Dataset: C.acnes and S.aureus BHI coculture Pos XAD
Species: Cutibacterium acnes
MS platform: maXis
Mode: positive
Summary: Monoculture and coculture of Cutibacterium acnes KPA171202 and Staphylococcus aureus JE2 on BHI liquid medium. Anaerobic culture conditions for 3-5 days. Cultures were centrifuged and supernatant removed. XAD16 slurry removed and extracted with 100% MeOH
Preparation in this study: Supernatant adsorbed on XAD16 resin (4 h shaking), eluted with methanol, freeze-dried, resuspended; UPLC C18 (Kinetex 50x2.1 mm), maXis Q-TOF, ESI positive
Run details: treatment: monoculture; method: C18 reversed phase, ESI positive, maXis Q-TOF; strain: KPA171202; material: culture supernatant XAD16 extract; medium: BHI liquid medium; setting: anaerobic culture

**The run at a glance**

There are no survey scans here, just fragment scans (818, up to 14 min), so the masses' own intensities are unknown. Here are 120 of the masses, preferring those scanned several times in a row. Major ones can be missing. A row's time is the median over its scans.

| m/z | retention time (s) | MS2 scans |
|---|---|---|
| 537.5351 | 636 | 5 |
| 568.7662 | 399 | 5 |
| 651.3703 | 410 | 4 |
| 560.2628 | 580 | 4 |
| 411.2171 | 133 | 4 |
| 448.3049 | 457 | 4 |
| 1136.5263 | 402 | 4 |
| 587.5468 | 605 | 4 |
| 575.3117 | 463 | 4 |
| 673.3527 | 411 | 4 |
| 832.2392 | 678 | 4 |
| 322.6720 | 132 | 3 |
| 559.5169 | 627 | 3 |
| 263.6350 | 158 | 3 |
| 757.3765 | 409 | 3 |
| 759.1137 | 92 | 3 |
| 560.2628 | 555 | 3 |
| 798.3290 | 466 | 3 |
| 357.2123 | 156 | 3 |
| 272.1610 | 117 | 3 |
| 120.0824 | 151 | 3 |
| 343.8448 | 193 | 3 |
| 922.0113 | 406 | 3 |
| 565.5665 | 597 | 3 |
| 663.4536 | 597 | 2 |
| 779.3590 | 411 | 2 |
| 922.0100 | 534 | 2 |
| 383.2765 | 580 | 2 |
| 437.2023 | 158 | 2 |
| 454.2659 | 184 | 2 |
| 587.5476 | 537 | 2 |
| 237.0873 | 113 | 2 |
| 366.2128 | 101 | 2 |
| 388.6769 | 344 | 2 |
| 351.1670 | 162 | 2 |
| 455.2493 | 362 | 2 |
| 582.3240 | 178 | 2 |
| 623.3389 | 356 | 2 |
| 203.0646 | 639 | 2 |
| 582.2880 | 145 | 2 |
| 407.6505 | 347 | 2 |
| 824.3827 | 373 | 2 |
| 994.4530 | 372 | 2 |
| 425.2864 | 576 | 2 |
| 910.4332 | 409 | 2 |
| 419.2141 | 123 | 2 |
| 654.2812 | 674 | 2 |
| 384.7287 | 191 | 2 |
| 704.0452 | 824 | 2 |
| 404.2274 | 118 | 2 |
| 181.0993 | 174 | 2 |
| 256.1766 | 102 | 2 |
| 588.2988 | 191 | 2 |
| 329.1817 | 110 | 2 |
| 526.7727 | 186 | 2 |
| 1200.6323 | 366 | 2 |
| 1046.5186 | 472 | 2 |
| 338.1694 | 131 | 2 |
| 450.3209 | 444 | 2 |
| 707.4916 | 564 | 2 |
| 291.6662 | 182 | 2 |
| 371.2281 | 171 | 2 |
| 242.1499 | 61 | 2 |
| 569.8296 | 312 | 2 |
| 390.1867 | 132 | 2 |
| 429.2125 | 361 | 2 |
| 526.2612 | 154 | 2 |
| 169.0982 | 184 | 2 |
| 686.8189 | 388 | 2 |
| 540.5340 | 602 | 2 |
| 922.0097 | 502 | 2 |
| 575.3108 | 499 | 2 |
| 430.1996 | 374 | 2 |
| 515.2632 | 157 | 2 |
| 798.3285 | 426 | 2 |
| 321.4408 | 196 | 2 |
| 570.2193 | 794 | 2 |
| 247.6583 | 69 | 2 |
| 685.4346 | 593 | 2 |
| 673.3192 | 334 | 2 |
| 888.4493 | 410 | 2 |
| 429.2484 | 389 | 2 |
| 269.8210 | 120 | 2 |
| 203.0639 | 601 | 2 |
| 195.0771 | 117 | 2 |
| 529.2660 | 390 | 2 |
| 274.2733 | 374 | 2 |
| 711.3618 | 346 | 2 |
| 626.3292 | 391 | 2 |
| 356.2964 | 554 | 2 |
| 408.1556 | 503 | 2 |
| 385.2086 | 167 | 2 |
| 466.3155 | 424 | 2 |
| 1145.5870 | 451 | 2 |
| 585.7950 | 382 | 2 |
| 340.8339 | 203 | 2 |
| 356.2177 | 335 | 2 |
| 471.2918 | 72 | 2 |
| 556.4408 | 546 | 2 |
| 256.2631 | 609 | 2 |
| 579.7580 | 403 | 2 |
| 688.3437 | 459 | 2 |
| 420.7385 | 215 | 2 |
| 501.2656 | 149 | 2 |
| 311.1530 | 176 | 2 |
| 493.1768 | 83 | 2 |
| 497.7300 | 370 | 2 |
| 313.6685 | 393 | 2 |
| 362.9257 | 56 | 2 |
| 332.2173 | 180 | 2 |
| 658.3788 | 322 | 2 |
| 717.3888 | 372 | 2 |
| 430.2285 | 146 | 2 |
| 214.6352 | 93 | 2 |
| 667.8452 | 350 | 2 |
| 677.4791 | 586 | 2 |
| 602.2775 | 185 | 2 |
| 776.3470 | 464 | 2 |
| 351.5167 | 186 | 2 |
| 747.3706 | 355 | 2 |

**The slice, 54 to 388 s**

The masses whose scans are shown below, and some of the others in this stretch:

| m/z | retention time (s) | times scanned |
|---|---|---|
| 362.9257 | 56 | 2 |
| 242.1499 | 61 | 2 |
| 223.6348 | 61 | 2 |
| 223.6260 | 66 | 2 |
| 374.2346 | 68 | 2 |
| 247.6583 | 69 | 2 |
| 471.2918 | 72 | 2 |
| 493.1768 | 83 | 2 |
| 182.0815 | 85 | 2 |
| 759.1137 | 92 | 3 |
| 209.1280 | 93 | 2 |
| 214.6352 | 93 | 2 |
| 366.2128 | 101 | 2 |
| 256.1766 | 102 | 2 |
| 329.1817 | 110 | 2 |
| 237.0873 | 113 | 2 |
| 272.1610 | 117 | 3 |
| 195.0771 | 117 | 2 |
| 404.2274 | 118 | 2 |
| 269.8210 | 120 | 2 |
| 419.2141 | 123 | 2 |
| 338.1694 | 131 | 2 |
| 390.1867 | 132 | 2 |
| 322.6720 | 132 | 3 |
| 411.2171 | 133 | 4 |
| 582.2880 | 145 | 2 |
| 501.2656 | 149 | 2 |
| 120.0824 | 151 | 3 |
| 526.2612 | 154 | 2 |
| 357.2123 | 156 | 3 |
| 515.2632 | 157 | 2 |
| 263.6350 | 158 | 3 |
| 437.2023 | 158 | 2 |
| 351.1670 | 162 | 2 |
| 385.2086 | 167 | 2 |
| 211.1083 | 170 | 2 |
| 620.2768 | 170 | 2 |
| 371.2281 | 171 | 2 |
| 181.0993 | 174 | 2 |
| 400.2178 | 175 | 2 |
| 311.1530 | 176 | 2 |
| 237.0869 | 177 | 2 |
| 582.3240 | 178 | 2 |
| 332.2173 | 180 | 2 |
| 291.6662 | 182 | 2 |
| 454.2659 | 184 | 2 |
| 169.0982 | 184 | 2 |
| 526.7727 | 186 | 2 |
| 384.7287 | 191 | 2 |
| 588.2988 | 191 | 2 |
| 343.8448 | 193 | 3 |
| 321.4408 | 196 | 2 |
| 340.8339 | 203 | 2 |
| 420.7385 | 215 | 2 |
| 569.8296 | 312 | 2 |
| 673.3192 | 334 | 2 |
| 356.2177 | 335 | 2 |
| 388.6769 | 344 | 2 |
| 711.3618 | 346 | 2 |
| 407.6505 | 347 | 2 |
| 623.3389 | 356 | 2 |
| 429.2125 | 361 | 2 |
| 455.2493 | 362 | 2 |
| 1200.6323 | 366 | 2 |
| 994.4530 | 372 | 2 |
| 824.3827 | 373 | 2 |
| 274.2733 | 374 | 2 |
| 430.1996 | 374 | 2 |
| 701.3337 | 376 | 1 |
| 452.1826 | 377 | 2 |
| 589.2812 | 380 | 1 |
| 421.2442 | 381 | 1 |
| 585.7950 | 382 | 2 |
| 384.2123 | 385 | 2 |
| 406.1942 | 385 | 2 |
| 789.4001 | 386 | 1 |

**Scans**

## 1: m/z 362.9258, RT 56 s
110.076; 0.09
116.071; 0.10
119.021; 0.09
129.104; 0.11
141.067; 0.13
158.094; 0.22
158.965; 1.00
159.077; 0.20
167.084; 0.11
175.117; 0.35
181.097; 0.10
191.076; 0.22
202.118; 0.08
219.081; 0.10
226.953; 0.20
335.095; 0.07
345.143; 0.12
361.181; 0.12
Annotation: Reads as salt cluster ion. A better scan would help confirm this. Estimated probability 0.94.

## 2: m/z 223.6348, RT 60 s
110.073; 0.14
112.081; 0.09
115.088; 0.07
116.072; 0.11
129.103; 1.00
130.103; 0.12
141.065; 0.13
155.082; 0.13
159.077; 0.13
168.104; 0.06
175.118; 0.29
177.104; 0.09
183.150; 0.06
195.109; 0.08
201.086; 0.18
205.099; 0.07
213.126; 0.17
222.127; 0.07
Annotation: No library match. No confident formula.

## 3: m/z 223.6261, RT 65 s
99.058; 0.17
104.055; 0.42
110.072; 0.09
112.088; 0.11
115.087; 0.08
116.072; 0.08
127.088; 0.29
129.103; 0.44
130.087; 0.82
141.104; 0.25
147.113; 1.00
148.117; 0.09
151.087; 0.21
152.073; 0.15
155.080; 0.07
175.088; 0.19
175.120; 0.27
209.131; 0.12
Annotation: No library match. No confident formula.

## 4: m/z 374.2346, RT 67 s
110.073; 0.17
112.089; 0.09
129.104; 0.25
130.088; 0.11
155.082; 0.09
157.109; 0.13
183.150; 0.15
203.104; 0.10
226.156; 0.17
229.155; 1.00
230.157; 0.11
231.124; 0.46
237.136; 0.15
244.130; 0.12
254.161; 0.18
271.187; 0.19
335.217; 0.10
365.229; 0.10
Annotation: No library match. No confident formula. Fragments with one fitting formula: 157.109 C6H13N4O+, 129.104 C6H13N2O+.

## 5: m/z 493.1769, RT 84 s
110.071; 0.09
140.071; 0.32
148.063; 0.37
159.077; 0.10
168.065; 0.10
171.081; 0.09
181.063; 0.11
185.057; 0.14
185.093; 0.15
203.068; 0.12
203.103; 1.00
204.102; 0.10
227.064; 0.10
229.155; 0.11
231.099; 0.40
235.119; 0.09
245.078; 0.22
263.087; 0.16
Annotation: Ion C18H29N4O12+, likely [M+H]+ of C18H28N4O12; structure open. Estimated probability 0.88. Class: Polypeptides.
Ranked candidates for C18H28N4O12 [M+H]+:
0.12 CC(O)C(N)C(=O)NC(CCC(=O)O)C(=O)NC(CC(=O)O)C(=O)NC(CCC(=O)O)C(=O)O (in silico)
0.88 none of these
Assigned peaks:
140.071 C7H10NO2+
148.063 C8H8N2O+•
159.077 C6H11N2O3+
168.065 C8H10NO3+
171.081 C12H11O+
185.057 C7H9N2O4+
185.093 C8H13N2O3+
203.103 C8H15N2O4+
204.102 C12H14NO2+
227.064 C4H11N4O7+
229.155 C11H21N2O3+
231.099 C9H15N2O5+
245.078 C9H13N2O6+
263.087 C9H15N2O7+

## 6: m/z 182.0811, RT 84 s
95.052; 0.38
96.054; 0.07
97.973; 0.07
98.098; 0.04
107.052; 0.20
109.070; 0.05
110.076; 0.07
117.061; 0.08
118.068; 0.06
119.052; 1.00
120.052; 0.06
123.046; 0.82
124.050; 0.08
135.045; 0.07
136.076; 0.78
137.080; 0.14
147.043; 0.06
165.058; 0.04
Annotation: Tentative composition C9H12NO3+. The call may need more than this one scan. Much of the strong signal is not assigned to this ion.

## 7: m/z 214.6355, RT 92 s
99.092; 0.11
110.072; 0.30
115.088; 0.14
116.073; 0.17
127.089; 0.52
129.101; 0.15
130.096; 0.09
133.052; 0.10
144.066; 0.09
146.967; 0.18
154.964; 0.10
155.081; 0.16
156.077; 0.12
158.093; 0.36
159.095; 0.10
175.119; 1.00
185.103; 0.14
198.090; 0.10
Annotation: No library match. No confident formula.

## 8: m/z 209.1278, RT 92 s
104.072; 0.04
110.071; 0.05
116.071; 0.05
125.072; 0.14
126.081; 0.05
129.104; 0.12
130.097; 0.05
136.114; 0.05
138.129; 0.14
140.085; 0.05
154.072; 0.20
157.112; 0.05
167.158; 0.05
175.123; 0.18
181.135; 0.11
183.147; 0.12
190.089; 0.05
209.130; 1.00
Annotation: Tentative composition C11H17N2O2+. A better scan would help confirm this.

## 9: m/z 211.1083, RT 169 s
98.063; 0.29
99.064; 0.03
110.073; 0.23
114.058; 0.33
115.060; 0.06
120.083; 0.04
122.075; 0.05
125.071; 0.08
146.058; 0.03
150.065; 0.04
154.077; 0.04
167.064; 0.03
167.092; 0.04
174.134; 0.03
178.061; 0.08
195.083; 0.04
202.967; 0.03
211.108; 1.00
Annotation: Tentative composition C10H15N2O3+. A better scan would help confirm this.

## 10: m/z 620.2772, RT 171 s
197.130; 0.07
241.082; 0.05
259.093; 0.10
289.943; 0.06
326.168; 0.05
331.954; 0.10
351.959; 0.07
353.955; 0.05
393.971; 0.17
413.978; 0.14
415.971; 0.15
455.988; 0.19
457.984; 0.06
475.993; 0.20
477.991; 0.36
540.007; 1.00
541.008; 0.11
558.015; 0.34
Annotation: Ion formula C25H42N5O13+; adduct and structure open. A better scan would help confirm this. Much of the strong signal is not assigned to this ion.

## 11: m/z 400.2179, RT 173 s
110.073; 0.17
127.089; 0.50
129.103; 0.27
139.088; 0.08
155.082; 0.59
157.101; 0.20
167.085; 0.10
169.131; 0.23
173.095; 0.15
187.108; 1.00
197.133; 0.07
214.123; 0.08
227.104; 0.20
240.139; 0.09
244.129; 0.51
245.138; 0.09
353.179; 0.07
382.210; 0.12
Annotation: Ion C17H30N5O6+, likely [M+H]+ of C17H29N5O6; structure open. Estimated probability 0.88. Class: Polypeptides.
Assigned peaks:
110.073 C5H8N3+
129.103 C6H13N2O+
139.088 C7H11N2O+
155.082 C7H11N2O2+
167.085 C13H11+
173.095 C10H11N3+•
187.108 C8H15N2O3+
214.123 C14H16NO+
227.104 C10H15N2O4+
382.210 C17H28N5O5+ (H2O lost)

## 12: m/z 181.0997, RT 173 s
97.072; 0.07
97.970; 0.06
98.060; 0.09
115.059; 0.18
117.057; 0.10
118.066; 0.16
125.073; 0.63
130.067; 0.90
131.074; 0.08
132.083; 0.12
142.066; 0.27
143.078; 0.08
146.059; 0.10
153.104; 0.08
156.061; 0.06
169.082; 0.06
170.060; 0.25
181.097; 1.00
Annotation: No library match. No confident formula. Fragments with one fitting formula: 118.066 C8H8N+.

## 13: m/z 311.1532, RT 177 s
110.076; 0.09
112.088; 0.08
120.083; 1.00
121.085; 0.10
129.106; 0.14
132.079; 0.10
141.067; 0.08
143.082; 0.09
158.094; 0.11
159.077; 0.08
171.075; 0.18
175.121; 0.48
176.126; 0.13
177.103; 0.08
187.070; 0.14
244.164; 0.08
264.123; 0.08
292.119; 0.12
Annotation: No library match. No confident formula. Fragments with one fitting formula: 143.082 C6H11N2O2+.

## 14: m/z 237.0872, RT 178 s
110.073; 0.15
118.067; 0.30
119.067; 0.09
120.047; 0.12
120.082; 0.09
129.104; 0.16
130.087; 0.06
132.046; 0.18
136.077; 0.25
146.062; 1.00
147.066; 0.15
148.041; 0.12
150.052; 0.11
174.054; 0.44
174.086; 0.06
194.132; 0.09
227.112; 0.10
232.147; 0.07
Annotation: Ion formula C11H13N2O4+; adduct and structure open. A better scan would help confirm this. Much of the strong signal is not assigned to this ion.

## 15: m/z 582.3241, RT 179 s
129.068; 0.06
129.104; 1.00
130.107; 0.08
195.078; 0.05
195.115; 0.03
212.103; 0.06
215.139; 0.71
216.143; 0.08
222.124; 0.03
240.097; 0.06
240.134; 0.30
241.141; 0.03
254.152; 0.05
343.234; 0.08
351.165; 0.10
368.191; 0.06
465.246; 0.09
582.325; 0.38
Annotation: Ion C26H44N7O8+, likely [M+H]+ of C26H43N7O8; structure open. Estimated probability 0.96. Class: Polypeptides.
Assigned peaks:
195.078 C9H11N2O3+
368.191 C11H26N7O7+
465.246 C21H33N6O6+
582.325 precursor

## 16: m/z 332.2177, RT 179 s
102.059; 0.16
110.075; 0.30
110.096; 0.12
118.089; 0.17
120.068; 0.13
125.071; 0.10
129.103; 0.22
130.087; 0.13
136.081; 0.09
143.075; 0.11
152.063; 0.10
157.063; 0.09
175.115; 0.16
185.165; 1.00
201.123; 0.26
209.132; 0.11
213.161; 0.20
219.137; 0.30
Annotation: Tentative composition C15H30N3O5+. Estimated probability 0.87.
Assigned peaks:
120.068 C7H8N2+•
125.071 C6H9N2O+
129.103 C6H13N2O+
130.087 C6H12NO2+
143.075 C10H9N+•
152.063 C12H8+•
185.165 C10H21N2O+
213.161 C11H21N2O2+
219.137 C12H17N3O+•

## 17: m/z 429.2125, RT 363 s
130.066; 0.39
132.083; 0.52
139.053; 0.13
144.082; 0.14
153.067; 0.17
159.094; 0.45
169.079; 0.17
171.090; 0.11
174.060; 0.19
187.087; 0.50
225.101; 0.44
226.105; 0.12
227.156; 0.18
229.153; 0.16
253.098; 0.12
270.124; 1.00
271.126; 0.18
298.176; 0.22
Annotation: Ion C22H29N4O5+, likely [M+H]+ of C22H28N4O5; structure open. Estimated probability 0.80.
Ranked candidates for C22H28N4O5 [M+H]+:
0.08 CC(C)CC(NC(=O)C(Cc1c[nH]c2ccccc12)NC(=O)C1CCC(=O)N1)C(=O)O (in silico)
0.04 CCC(C)C(NC(=O)C(Cc1c[nH]c2ccccc12)NC(=O)C1CCC(=O)N1)C(=O)O (in silico)
0.88 none of these
Assigned peaks:
130.066 C9H8N+
144.082 C10H10N+
153.067 C7H9N2O2+
187.087 C11H11N2O+
225.101 C11H15NO4+•
227.156 C15H19N2+
253.098 C15H13N2O2+
270.124 C15H16N3O2+
298.176 C14H24N3O4+

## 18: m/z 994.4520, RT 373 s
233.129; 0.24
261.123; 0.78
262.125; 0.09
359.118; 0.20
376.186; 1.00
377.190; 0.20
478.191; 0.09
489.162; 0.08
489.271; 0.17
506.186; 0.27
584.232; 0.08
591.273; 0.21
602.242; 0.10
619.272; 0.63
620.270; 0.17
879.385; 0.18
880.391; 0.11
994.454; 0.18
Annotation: Tentative composition C47H64N9O15+. Estimated probability 0.61.
Assigned peaks:
233.129 C13H17N2O2+
261.123 C10H13N8O+
994.454 precursor

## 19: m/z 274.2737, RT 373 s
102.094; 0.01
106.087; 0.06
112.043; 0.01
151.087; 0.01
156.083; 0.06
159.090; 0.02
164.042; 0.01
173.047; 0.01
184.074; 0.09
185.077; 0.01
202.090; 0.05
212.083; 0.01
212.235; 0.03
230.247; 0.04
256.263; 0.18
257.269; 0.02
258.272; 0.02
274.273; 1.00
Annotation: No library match. No confident formula. Fragments with one fitting formula: 106.087 C4H12NO2+.

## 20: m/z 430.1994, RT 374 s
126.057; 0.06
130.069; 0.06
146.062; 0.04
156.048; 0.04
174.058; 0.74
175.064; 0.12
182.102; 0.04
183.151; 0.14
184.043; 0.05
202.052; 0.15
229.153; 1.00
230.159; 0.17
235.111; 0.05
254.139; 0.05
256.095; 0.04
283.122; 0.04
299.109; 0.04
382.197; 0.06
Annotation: Ion C19H32N3O6S+, likely [M+H]+ of C19H31N3O6S; structure open.

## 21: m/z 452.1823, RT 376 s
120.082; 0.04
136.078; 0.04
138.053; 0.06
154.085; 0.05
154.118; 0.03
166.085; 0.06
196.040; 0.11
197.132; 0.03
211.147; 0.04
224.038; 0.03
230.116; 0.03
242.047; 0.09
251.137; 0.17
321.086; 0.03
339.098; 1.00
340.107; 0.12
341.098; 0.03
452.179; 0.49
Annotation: Appears at about the same time as scan 20, and the two masses fit one molecule, C19H31N3O6S, as [M+H]+ there and [M+Na]+ here. That would make the ion C19H31N3NaO6S+.
Assigned peaks:
120.082 C8H10N+
138.053 C5H9NNaO2+
154.085 C6H13NNaO2+
166.085 C7H13NNaO2+
251.137 C11H20N2NaO3+
339.098 C13H20N2NaO5S+
340.107 C13H21N2NaO5S+•
452.179 precursor

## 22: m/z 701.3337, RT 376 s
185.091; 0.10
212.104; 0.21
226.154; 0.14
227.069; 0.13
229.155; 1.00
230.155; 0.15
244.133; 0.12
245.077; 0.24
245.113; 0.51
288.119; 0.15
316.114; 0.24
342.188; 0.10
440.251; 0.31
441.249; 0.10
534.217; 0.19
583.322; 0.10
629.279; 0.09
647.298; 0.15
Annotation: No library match. Formula candidates: C40H44F3N4O4+ 0.47.

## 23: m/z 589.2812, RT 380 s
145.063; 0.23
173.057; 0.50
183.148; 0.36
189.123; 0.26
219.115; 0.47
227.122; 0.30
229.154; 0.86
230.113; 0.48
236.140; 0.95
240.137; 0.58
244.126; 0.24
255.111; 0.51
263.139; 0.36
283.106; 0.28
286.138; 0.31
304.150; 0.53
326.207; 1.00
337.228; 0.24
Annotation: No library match. No confident formula.

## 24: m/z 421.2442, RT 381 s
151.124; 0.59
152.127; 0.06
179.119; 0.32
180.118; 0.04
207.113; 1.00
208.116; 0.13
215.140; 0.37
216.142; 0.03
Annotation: Ion C21H33N4O5+, likely [M+H]+ of C21H32N4O5; structure open. Estimated probability 0.83. Class: Carboxylic acids and derivatives.
Assigned peaks:
151.124 C9H15N2+
179.119 C10H15N2O+
207.113 C11H15N2O2+
215.140 C10H19N2O3+

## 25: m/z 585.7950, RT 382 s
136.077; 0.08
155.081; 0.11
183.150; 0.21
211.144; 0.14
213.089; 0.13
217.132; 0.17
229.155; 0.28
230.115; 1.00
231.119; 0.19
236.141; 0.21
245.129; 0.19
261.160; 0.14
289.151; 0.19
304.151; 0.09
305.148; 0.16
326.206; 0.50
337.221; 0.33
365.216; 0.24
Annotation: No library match. No confident formula. Fragments with one fitting formula: 136.077 C8H10NO+.

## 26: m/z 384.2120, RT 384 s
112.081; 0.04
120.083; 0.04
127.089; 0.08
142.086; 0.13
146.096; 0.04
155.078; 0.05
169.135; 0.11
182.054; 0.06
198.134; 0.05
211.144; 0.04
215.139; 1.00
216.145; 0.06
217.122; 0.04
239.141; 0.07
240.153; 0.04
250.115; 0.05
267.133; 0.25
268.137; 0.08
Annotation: Ion formula C18H30N3O6+; adduct and structure open. A better scan would help confirm this.

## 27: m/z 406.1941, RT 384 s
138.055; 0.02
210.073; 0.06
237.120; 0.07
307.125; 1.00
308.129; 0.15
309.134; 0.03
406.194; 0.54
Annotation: Ion formula C18H29N3NaO6+; adduct and structure open. Another ion of the same compound would help confirm this.

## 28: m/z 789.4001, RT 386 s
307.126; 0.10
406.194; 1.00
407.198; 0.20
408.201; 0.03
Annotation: Tentative composition C36H58N6NaO12+. Estimated probability 0.51.

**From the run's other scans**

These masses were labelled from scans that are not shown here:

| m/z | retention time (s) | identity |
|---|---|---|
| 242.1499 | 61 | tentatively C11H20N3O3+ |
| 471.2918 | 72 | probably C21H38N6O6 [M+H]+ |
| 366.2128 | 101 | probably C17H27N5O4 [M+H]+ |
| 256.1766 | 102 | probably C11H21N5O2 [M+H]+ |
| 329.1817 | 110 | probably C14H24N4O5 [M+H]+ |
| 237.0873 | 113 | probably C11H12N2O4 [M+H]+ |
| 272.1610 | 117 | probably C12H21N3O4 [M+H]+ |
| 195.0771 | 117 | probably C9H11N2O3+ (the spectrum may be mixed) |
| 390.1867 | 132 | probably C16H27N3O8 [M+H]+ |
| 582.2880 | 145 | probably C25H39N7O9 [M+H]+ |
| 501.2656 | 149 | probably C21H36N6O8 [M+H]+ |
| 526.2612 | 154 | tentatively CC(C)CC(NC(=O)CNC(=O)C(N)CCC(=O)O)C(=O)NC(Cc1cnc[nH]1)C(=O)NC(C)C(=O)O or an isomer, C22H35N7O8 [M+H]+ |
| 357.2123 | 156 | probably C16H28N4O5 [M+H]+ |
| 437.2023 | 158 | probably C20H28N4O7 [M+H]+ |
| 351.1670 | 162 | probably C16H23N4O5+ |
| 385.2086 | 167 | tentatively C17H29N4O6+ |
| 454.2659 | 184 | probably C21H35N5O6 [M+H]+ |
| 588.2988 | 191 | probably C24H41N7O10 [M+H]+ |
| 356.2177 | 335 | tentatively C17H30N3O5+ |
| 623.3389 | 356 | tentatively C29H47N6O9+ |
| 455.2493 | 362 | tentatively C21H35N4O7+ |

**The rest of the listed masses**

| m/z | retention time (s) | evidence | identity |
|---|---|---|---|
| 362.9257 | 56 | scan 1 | probably a salt cluster ion |
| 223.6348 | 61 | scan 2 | no label |
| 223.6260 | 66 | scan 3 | no label |
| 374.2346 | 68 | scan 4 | no label |
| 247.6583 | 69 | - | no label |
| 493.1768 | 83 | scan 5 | probably C18H28N4O12 [M+H]+ |
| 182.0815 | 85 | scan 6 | tentatively C9H12NO3+ (the spectrum may be mixed) |
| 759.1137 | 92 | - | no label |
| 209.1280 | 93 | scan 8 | tentatively C11H17N2O2+ |
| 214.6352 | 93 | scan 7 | no label |
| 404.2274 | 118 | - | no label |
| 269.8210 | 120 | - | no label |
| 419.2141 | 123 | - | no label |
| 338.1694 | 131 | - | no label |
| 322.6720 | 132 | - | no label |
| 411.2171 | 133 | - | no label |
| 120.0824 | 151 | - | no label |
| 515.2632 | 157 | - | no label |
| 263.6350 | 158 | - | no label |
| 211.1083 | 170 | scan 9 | tentatively C10H15N2O3+ |
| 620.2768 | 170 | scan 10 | probably C25H42N5O13+ (the spectrum may be mixed) |
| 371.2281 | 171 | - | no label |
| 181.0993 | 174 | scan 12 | no label |
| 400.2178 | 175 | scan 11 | probably C17H29N5O6 [M+H]+ |
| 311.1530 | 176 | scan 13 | no label |
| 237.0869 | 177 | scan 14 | probably C11H13N2O4+ (the spectrum may be mixed) |
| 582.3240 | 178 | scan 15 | probably C26H43N7O8 [M+H]+ |
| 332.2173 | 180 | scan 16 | tentatively C15H30N3O5+ |
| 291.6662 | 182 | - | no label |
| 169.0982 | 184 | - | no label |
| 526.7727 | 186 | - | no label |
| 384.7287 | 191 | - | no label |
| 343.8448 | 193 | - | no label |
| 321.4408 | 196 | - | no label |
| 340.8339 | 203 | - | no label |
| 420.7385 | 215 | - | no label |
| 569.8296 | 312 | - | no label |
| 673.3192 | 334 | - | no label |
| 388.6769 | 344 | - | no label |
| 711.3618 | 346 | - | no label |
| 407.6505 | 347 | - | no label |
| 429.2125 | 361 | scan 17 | probably C22H28N4O5 [M+H]+ |
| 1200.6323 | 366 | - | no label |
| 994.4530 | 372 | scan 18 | tentatively C47H64N9O15+ |
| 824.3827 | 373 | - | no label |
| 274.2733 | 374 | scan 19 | no label |
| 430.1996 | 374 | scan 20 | probably C19H31N3O6S [M+H]+ |
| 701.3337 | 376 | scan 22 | no label |
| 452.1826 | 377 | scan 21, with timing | probably [M+Na]+ of the molecule that gives 430.1996 (C19H31N3O6S) |
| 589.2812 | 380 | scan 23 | no label |
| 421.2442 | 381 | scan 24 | probably C21H32N4O5 [M+H]+ |
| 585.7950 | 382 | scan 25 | no label |
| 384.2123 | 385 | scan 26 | probably C18H30N3O6+ |
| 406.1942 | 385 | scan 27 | probably C18H29N3NaO6+ |
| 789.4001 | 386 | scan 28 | tentatively C36H58N6NaO12+ |

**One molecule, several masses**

- At 374 s, 2 masses probably come from one molecule, C19H31N3O6S: 430.1996 [M+H]+ and 452.1826 [M+Na]+.